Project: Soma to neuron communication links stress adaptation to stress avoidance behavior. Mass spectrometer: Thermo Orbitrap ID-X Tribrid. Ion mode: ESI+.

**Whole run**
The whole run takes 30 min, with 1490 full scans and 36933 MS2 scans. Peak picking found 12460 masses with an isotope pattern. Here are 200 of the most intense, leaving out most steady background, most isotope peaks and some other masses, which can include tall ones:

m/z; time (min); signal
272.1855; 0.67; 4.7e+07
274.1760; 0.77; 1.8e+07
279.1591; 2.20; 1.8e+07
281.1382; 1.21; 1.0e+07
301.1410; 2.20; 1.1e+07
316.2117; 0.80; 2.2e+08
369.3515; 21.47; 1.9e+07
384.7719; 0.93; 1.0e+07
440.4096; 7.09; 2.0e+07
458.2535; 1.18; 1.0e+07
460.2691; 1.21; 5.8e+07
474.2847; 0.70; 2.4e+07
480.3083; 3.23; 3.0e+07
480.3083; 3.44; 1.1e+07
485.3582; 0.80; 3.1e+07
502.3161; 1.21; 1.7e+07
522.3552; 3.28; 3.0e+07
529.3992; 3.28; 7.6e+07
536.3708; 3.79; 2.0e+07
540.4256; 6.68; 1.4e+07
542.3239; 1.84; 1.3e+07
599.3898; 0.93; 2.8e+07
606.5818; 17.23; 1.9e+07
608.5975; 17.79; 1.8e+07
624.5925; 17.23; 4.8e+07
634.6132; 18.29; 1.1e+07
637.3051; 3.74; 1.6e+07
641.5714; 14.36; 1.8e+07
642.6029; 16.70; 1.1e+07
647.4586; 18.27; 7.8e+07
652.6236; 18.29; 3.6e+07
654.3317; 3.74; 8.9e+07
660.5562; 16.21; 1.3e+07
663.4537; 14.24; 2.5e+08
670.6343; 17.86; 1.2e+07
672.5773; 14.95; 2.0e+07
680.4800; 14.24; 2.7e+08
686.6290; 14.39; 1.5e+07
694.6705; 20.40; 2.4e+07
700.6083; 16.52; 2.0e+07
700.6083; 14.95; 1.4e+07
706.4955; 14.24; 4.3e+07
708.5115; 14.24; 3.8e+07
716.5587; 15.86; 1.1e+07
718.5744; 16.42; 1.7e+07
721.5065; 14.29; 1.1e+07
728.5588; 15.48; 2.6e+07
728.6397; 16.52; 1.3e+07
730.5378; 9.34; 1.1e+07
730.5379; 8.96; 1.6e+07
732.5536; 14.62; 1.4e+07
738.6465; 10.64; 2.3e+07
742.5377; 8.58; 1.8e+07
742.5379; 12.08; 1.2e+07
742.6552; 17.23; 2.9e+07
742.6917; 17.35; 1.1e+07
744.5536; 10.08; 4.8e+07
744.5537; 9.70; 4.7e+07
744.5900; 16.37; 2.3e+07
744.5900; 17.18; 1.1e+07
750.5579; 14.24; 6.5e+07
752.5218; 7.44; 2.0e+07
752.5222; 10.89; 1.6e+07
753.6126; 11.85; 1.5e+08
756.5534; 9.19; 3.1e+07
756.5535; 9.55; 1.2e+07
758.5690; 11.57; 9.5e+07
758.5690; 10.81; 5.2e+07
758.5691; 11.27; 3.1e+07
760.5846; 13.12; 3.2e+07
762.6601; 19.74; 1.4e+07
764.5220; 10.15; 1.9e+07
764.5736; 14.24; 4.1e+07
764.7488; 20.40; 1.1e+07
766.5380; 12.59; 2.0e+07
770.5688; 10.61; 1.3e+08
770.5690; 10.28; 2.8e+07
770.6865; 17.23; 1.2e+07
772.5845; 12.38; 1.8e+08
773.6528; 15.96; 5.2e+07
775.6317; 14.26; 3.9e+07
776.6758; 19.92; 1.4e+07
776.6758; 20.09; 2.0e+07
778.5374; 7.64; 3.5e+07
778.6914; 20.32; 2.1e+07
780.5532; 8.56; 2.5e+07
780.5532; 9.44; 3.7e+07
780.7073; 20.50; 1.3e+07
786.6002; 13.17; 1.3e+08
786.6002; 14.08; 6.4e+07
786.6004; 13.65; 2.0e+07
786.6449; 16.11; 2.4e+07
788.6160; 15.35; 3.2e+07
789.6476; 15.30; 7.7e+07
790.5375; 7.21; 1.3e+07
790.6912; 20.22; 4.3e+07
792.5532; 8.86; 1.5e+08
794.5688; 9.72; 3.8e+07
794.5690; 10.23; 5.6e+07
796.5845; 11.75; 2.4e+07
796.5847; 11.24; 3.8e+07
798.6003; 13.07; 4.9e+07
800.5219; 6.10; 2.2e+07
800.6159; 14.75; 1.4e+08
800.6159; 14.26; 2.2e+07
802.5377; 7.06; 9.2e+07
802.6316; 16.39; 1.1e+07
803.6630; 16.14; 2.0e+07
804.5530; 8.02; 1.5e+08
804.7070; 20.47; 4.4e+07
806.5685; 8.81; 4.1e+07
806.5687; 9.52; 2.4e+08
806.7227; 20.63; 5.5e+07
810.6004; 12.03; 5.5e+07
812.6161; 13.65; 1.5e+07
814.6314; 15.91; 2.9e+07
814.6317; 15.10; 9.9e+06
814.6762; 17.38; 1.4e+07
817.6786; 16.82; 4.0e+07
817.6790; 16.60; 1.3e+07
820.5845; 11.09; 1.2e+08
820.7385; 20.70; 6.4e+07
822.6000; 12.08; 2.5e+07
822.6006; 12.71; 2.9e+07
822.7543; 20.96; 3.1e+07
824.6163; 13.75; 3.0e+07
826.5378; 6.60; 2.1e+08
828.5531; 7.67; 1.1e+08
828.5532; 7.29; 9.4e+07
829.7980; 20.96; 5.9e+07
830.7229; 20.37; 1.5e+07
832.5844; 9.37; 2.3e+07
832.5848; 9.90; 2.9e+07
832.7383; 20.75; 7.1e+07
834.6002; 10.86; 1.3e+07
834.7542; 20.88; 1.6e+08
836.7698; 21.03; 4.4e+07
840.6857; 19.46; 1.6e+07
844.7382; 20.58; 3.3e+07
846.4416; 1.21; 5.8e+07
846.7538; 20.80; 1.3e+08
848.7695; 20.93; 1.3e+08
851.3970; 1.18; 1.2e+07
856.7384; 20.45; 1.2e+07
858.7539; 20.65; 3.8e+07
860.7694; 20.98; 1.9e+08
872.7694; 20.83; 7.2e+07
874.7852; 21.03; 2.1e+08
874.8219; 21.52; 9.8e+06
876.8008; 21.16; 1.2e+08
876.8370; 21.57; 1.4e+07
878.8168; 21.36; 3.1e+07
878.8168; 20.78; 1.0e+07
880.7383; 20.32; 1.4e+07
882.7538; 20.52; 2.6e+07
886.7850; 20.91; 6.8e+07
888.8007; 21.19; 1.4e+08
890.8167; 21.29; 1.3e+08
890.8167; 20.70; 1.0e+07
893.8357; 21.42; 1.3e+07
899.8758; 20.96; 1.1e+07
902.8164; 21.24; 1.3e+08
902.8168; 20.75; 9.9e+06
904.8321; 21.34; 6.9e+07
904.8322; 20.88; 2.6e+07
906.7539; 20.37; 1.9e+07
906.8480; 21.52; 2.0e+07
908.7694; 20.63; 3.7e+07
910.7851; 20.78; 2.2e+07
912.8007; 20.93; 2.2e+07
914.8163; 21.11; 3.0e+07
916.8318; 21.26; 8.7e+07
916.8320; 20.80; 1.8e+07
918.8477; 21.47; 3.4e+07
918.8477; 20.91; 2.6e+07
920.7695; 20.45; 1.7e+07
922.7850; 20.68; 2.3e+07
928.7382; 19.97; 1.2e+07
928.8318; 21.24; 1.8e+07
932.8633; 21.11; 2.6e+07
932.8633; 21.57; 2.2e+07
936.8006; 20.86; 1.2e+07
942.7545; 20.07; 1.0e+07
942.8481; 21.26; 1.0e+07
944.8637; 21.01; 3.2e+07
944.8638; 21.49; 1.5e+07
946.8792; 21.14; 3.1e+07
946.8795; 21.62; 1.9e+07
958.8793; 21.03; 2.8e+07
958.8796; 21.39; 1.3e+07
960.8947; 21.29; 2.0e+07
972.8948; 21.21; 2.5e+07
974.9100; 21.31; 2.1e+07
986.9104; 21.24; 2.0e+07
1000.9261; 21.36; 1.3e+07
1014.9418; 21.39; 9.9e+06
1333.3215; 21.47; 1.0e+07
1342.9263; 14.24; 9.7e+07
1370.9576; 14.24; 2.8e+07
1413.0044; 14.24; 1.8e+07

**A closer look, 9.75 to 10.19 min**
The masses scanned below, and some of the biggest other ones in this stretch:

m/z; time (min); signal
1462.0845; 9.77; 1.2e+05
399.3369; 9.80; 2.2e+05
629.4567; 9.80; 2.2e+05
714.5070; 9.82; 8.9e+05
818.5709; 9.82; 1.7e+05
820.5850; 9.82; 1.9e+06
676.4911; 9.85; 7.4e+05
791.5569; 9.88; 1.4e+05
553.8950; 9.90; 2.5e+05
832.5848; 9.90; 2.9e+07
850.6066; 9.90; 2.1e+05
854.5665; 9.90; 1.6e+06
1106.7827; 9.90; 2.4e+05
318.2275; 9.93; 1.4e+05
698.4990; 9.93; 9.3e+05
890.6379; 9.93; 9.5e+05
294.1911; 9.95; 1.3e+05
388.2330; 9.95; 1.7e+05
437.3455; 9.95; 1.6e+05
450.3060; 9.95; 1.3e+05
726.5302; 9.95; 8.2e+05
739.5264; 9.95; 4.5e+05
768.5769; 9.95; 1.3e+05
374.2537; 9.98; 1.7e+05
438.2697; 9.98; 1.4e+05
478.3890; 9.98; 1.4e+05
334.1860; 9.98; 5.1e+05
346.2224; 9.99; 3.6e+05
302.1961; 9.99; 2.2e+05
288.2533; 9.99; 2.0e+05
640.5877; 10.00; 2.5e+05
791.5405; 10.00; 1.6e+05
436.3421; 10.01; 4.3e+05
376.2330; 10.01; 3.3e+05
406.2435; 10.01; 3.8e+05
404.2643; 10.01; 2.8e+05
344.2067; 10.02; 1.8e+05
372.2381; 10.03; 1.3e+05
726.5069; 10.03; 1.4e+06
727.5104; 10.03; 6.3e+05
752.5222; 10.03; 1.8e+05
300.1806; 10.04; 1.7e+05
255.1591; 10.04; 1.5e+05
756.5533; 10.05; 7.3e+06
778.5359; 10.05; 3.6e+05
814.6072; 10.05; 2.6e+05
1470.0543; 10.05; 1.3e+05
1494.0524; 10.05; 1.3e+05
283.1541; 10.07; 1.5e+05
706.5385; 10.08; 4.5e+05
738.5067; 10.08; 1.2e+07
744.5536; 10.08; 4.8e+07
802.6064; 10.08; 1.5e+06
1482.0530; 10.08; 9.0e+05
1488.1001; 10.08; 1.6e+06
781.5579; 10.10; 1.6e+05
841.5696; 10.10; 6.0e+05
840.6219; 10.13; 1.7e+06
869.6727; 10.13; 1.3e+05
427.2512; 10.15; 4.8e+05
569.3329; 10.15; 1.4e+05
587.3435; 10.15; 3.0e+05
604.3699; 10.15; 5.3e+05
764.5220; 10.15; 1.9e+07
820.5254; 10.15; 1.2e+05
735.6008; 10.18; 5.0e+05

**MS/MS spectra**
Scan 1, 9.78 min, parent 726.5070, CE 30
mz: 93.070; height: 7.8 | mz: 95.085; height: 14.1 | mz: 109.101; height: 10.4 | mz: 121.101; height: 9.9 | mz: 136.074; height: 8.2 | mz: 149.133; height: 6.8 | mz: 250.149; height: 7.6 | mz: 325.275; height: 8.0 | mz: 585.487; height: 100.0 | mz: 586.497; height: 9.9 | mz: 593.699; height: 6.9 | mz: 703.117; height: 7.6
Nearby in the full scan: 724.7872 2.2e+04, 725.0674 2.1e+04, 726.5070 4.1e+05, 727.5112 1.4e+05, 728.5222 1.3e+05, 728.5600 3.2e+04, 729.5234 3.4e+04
PE 35:4, C40H72NO8P, [M+H]+; phosphatidylethanolamine by its class-specific fragments. Sum composition; the individual chains are not resolved.
Fragment ions:
- 585.487: C38H65O4+
- 149.133: C11H17+
- 121.101: C9H13+
- 109.101: C8H13+
- 95.085: C7H11+
- 93.070: C7H9+

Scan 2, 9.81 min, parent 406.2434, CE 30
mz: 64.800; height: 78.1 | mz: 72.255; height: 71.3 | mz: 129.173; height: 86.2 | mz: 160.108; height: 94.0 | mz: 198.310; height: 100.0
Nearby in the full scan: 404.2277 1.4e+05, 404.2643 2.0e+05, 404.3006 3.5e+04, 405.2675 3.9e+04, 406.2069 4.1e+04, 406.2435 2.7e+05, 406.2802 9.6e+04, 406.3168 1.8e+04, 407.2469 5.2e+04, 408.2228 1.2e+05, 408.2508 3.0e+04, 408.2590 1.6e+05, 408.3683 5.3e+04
Tentative composition C19H36NO8+. A better scan would help confirm this. Much of the strong signal is not assigned to this ion.

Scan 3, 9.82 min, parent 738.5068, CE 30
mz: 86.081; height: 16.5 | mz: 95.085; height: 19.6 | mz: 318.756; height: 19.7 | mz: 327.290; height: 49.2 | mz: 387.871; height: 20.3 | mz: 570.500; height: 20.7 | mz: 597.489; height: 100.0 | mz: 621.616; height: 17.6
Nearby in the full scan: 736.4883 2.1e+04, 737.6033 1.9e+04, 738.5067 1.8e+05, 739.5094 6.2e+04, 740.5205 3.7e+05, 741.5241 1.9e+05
phosphatidylethanolamine; PE 36:5; C41H72NO8P; [M+H]+. Only the total of carbons and double bonds is known.
Fragment ions:
- 570.500: C34H69NO3P+
- 327.290: C20H39O3+
- 95.085: C7H11+

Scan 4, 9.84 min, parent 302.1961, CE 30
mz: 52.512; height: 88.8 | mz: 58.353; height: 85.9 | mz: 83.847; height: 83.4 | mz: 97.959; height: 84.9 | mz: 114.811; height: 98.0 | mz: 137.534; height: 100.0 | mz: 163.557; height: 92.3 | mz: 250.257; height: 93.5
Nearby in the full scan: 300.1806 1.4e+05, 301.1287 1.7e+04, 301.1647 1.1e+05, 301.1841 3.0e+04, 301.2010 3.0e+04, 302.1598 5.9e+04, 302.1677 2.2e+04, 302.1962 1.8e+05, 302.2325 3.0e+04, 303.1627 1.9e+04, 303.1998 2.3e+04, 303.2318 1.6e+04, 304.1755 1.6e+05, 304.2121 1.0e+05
Tentative composition C15H28NO5+. A better scan would help confirm this. Much of the strong signal is not assigned to this ion.

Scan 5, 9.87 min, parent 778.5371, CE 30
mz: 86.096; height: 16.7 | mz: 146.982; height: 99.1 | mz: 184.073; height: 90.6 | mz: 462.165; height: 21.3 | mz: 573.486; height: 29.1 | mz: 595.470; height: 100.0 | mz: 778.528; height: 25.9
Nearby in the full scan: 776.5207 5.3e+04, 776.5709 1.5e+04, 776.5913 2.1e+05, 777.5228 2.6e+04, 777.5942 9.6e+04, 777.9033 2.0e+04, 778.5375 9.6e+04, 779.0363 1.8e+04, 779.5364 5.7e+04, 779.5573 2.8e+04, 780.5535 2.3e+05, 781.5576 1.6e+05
The ion is C42H78NNaO8P+.
Fragment ions:
- 778.528: C42H78NNaO8P+ (precursor)
- 146.982: C2H5NaO4P+
- 86.096: C5H12N+

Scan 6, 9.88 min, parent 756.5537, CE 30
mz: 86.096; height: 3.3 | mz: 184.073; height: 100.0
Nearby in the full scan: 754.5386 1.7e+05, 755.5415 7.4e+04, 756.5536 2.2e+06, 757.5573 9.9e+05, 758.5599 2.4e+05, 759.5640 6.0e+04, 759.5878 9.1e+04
C42H79NO8P+; most likely C42H78NO8P as [M+H]+. No structure assigned.
Fragment ions:
- 184.073: C5H15NO4P+

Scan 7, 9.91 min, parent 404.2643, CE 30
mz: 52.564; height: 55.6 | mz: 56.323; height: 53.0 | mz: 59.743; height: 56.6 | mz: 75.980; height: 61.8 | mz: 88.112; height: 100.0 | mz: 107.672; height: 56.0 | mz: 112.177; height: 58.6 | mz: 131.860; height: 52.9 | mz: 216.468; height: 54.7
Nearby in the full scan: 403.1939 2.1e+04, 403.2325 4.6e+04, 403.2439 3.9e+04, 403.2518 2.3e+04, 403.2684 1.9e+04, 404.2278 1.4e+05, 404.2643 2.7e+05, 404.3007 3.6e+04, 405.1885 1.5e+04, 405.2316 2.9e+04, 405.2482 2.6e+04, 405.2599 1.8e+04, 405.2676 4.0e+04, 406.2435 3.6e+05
Tentative composition C20H38NO7+. This ion alone may not settle the call. Much of the strong signal is not assigned to this ion.

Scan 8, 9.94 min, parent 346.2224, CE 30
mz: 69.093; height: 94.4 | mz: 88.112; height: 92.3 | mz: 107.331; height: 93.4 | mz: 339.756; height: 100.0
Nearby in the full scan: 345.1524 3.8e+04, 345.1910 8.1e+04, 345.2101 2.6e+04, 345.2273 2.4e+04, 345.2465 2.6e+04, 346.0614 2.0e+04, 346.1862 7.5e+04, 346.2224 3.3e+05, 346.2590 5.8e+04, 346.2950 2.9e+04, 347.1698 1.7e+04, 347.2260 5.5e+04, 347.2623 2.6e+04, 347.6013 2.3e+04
Tentative composition C17H32NO6+. A better scan would help confirm this. Much of the strong signal is not assigned to this ion.

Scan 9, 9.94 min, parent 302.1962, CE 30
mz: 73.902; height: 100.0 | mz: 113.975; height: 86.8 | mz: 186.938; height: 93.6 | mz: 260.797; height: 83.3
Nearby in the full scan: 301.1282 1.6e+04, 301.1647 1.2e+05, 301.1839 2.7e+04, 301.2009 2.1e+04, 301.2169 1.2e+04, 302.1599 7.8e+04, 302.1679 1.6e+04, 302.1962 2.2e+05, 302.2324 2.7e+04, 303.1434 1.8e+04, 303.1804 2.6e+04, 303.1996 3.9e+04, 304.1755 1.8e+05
Tentative composition C15H28NO5+. A better scan would help confirm this. Much of the strong signal is not assigned to this ion.

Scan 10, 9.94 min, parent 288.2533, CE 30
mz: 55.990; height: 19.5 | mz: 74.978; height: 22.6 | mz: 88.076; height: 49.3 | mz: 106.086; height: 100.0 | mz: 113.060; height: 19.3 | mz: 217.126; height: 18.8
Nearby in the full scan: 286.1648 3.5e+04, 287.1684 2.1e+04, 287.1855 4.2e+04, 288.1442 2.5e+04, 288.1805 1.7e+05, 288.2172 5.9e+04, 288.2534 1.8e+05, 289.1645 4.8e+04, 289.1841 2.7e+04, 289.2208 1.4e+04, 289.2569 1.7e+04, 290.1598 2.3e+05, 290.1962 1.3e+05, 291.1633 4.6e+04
[M+H]+ of C16H33NO3; a weak lead is Lauryl diethanolamide, CCCCCCCCCCCC(=O)N(CCO)CCO or something close to it. The spectrum may be mixed.
Fragment ions:
- 113.060: C6H9O2+
- 106.086: C4H12NO2+
- 88.076: C4H10NO+

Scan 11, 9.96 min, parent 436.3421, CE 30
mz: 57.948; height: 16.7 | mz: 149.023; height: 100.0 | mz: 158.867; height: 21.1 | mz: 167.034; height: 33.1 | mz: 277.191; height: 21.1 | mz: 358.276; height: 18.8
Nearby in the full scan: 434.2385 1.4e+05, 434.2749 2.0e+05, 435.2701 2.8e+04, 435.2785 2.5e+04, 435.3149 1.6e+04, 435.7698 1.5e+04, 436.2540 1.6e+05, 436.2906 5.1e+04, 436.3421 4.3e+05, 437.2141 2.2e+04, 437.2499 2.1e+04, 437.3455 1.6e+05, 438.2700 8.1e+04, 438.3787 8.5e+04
Tentative composition C26H46NO4+.
Fragment ions:
- 167.034: C8H7O4+
- 149.023: C8H5O3+
Possible structures for C26H42O4 [M+NH4]+ (probability):
- Dinonyl phthalate, CCCCCCCCCOC(=O)c1ccccc1C(=O)OCCCCCCCCC (0.11)
- bis(2-ethylheptyl) benzene-1,2-dicarboxylate, CCCCCC(CC)COC(=O)c1ccccc1C(=O)OCC(CC)CCCCC (0.04)
- Octyl decyl phthalate, CCCCCCCCCCOC(=O)c1ccccc1C(=O)OCCCCCCCC (0.03)
- 2-octadecoxycarbonylbenzoic acid, CCCCCCCCCCCCCCCCCCOC(=O)c1ccccc1C(=O)O (0.03)
- none of these (0.79)

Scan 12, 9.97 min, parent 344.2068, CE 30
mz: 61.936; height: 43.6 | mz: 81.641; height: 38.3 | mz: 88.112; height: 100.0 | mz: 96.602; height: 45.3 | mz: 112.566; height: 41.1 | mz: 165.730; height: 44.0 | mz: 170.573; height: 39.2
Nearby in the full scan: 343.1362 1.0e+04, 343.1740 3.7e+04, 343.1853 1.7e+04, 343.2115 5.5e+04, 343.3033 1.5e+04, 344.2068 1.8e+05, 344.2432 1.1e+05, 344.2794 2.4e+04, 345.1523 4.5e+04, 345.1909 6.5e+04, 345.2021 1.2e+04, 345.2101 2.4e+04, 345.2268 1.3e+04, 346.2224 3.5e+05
Tentative composition C17H30NO6+. This ion alone may not settle the call. Much of the strong signal is not assigned to this ion.

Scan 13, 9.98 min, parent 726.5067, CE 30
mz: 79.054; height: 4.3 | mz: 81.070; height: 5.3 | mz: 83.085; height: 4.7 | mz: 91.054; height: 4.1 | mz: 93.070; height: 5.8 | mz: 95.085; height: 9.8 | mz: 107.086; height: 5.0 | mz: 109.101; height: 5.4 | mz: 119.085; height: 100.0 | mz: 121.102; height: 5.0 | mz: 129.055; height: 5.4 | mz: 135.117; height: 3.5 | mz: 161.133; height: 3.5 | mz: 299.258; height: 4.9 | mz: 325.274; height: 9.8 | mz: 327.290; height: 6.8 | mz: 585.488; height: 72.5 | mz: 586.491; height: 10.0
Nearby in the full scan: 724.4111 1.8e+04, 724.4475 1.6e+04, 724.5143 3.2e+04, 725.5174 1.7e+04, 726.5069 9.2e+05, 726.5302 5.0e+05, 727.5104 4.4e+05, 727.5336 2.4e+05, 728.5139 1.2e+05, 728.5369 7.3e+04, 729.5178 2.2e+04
Lipid: PE 35:4 (C40H72NO8P, [M+H]+). Only the total of carbons and double bonds is known.
Fragment ions:
- 585.488: C38H65O4+
- 327.290: C20H39O3+
- 299.258: C18H35O3+
- 129.055: C6H9O3+
- 121.102: C9H13+
- 119.085: C9H11+
- 109.101: C8H13+
- 107.086: C8H11+
- 95.085: C7H11+
- 93.070: C7H9+
- 91.054: C7H7+
- 83.085: C6H11+
- 81.070: C6H9+
- 79.054: C6H7+

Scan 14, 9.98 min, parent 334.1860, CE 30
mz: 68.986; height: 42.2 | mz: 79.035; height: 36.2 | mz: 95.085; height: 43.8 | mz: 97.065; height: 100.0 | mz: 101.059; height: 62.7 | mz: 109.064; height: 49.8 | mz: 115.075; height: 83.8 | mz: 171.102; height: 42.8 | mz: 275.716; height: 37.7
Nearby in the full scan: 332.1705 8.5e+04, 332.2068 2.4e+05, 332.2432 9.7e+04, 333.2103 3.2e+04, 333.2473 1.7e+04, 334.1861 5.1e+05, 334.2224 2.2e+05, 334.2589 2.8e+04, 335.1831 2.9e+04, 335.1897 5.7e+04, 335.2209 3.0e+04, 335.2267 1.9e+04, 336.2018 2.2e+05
Tentative composition C15H28NO7+. A better scan would help confirm this.
Fragment ions:
- 171.102: C9H15O3+
- 115.075: C6H11O2+
- 109.064: C7H9O+
- 101.059: C5H9O2+
- 97.065: C6H9O+
- 95.085: C7H11+

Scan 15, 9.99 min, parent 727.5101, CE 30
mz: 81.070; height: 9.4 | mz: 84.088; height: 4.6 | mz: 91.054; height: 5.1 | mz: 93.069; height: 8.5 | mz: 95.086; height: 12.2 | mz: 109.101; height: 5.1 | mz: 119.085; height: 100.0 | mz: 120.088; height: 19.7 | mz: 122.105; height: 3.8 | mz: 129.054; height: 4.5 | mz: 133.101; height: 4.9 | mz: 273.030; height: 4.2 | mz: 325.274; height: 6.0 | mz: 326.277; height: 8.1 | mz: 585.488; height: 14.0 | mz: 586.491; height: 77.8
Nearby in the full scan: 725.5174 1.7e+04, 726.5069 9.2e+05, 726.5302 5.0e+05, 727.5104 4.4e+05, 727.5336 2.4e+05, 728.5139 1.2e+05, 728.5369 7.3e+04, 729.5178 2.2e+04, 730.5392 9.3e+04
The ion is C40H73NO8P+. Likely class: Glycerophospholipids. What was isolated is the M+1 isotope of that ion.

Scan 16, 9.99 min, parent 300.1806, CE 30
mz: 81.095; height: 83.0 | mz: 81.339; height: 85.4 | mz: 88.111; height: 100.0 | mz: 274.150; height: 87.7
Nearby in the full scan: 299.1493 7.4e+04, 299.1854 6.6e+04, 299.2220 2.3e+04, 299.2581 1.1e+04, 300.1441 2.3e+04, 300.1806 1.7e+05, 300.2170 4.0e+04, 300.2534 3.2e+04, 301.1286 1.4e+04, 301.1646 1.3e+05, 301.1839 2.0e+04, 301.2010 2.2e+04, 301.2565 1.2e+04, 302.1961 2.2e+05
Tentative composition C15H26NO5+. A better scan would help confirm this. Much of the strong signal is not assigned to this ion.

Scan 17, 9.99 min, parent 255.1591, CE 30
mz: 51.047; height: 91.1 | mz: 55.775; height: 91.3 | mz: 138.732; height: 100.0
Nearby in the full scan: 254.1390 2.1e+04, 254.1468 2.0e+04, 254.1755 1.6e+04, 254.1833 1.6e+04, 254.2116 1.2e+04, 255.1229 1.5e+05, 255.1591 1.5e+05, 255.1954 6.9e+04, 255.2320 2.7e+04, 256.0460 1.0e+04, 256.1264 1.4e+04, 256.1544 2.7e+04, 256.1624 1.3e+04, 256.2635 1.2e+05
The ion is C14H23O4+. A better scan would help confirm this. Much of the strong signal is not assigned to this ion. The spectrum may be mixed.

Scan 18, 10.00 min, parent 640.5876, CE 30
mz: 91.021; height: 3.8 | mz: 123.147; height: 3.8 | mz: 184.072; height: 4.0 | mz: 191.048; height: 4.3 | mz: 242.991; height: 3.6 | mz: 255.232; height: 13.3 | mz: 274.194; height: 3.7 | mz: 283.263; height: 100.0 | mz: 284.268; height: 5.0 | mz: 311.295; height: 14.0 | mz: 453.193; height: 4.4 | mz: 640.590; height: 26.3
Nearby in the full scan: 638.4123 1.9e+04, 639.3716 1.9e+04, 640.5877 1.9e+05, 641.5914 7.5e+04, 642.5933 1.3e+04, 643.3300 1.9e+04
Tentative composition C39H78NO5+.
Fragment ions:
- 640.590: C39H78NO5+ (precursor)
- 311.295: C20H39O2+
- 283.263: C18H35O2+
- 255.232: C16H31O2+

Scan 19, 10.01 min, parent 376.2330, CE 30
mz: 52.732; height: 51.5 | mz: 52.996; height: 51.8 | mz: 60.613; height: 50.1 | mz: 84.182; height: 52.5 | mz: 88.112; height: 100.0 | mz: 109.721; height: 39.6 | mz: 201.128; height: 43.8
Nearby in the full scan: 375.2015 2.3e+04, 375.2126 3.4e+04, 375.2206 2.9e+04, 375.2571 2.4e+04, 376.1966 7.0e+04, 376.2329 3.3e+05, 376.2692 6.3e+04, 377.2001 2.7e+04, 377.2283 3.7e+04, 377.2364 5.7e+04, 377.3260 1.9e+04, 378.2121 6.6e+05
Tentative composition C18H34NO7+. A better scan would help confirm this. Much of the strong signal is not assigned to this ion.

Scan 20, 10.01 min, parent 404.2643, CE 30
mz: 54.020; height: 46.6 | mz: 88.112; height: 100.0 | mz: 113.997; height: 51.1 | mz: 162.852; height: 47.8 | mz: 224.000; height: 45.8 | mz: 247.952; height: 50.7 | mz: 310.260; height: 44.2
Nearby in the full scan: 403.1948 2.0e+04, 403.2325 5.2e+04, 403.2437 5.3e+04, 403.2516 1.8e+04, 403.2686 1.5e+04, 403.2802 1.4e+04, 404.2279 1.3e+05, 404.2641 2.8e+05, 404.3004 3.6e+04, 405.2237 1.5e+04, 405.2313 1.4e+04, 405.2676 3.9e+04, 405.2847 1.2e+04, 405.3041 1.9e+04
Tentative composition C20H38NO7+. This ion alone may not settle the call. Much of the strong signal is not assigned to this ion.

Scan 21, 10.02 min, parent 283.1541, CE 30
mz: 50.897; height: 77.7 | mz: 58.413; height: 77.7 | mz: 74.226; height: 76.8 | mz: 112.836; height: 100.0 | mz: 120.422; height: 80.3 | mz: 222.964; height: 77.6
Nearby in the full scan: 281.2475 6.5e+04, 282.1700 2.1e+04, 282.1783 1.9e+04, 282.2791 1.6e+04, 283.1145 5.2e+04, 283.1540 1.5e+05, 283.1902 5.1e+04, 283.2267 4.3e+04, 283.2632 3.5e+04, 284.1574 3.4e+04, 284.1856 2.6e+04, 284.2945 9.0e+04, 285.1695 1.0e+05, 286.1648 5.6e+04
Tentative composition C15H23O5+. A better scan would help confirm this. Much of the strong signal is not assigned to this ion. The spectrum may be mixed.

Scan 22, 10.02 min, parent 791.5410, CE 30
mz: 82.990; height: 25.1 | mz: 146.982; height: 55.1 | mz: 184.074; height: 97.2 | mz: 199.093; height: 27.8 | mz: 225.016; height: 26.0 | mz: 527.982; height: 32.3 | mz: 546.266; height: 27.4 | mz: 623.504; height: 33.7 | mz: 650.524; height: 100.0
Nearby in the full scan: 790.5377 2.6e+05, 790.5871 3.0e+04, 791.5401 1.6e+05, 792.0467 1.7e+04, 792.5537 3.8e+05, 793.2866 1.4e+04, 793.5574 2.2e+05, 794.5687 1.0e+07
The ion is C45H77NO8P+. What was isolated is the M+1 isotope of that ion.

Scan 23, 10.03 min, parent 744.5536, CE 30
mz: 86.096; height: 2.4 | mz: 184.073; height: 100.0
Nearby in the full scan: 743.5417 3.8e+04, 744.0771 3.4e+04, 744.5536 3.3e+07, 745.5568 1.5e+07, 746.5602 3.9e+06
C41H79NO8P+; most likely C41H78NO8P as [M+H]+. No structure assigned.
Fragment ions:
- 184.073: C5H15NO4P+

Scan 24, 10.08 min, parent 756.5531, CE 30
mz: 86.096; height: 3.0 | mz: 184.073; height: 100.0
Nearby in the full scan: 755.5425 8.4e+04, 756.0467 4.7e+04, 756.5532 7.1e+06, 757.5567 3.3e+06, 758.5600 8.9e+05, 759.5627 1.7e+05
C42H79NO8P+; most likely C42H78NO8P as [M+H]+. No structure assigned.
Fragment ions:
- 184.073: C5H15NO4P+

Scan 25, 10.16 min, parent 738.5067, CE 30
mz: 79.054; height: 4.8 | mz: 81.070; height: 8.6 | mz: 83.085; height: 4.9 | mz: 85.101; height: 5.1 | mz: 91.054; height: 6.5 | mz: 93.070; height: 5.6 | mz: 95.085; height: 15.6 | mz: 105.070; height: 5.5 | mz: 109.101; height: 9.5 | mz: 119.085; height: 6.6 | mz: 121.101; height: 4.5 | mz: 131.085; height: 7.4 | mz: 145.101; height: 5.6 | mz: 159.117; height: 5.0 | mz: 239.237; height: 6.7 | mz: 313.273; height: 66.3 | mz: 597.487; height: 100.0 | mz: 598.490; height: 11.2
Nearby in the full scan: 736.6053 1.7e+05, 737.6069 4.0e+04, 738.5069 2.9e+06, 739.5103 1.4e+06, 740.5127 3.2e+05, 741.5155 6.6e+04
phosphatidylethanolamine; PE 36:5; C41H72NO8P; [M+H]+.
Fragment ions:
- 597.487: C39H65O4+
- 313.273: C19H37O3+
- 239.237: C16H31O+
- 159.117: C12H15+
- 145.101: C11H13+
- 131.085: C10H11+
- 121.101: C9H13+
- 119.085: C9H11+
- 109.101: C8H13+
- 105.070: C8H9+
- 95.085: C7H11+
- 93.070: C7H9+
- 91.054: C7H7+
- 85.101: C6H13+
- 83.085: C6H11+
- 81.070: C6H9+
- 79.054: C6H7+

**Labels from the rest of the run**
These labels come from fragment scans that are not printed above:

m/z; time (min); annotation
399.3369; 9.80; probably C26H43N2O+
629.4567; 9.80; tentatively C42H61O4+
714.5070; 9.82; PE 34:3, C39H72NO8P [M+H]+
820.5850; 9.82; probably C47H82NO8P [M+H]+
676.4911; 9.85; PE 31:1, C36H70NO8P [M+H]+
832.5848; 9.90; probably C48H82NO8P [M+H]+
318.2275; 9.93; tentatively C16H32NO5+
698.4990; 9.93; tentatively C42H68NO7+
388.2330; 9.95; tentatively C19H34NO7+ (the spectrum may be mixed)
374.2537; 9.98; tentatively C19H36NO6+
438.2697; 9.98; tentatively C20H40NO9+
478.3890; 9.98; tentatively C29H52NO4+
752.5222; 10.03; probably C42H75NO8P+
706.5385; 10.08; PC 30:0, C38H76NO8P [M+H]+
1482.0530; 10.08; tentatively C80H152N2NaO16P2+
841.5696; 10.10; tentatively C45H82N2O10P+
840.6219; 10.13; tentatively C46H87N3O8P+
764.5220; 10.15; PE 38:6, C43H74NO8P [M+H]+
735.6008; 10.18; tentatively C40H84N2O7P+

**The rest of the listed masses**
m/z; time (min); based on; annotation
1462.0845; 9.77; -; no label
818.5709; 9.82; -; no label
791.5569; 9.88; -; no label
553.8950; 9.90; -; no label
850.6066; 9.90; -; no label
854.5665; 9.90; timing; probably [M+Na]+ of the molecule that gives 832.5848 (C48H82NO8P)
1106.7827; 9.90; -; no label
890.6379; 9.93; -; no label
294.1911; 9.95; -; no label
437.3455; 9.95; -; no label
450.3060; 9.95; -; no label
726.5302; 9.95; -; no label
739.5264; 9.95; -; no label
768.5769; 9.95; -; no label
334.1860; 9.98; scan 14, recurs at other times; tentatively C15H28NO7+ (perhaps background, or a peak's tail)
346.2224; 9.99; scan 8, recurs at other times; tentatively C17H32NO6+ (the spectrum may be mixed) (perhaps background, or a peak's tail)
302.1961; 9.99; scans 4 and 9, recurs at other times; tentatively C15H28NO5+ (the spectrum may be mixed) (perhaps background, or a peak's tail)
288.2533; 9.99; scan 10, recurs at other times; tentatively Lauryl diethanolamide or an isomer, C16H33NO3 [M+H]+ (the spectrum may be mixed), usually a lab contaminant (perhaps background, or a peak's tail)
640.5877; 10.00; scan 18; tentatively C39H78NO5+
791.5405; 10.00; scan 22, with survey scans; probably an isotope peak of 790.5379
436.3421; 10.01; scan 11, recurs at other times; tentatively C26H46NO4+ (perhaps background, or a peak's tail)
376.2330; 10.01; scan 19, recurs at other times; tentatively C18H34NO7+ (the spectrum may be mixed) (perhaps background, or a peak's tail)
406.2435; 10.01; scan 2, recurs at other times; tentatively C19H36NO8+ (the spectrum may be mixed) (perhaps background, or a peak's tail)
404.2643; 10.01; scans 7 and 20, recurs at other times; tentatively C20H38NO7+ (the spectrum may be mixed) (perhaps background, or a peak's tail)
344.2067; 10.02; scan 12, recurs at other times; tentatively C17H30NO6+ (the spectrum may be mixed) (perhaps background, or a peak's tail)
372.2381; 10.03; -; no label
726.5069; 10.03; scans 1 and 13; PE 35:4, C40H72NO8P [M+H]+
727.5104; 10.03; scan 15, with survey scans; probably an isotope peak of 726.5069
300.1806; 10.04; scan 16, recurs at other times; tentatively C15H26NO5+ (the spectrum may be mixed) (perhaps background, or a peak's tail)
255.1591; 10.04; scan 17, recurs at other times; probably C14H23O4+ (the spectrum may be mixed) (perhaps background, or a peak's tail)
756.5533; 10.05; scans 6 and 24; probably C42H78NO8P [M+H]+
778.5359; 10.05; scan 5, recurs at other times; C42H78NNaO8P+ (perhaps background, or a peak's tail)
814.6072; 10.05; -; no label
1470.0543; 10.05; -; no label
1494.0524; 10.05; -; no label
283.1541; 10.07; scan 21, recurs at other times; tentatively C15H23O5+ (the spectrum may be mixed) (perhaps background, or a peak's tail)
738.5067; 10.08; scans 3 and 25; PE 36:5, C41H72NO8P [M+H]+
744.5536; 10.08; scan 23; probably C41H78NO8P [M+H]+
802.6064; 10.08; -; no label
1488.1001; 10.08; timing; probably [2M+H]+ of the molecule that gives 744.5536 (C41H78NO8P)
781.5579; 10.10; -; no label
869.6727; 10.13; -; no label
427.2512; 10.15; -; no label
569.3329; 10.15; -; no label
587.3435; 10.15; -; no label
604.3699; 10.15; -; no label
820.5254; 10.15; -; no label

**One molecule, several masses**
- At 9.90 min, 2 masses probably come from one molecule, C48H82NO8P: 832.5848 [M+H]+ and 854.5665 [M+Na]+.
- At 10.08 min, 2 masses probably come from one molecule, C41H78NO8P: 744.5536 [M+H]+ and 1488.1001 [2M+H]+.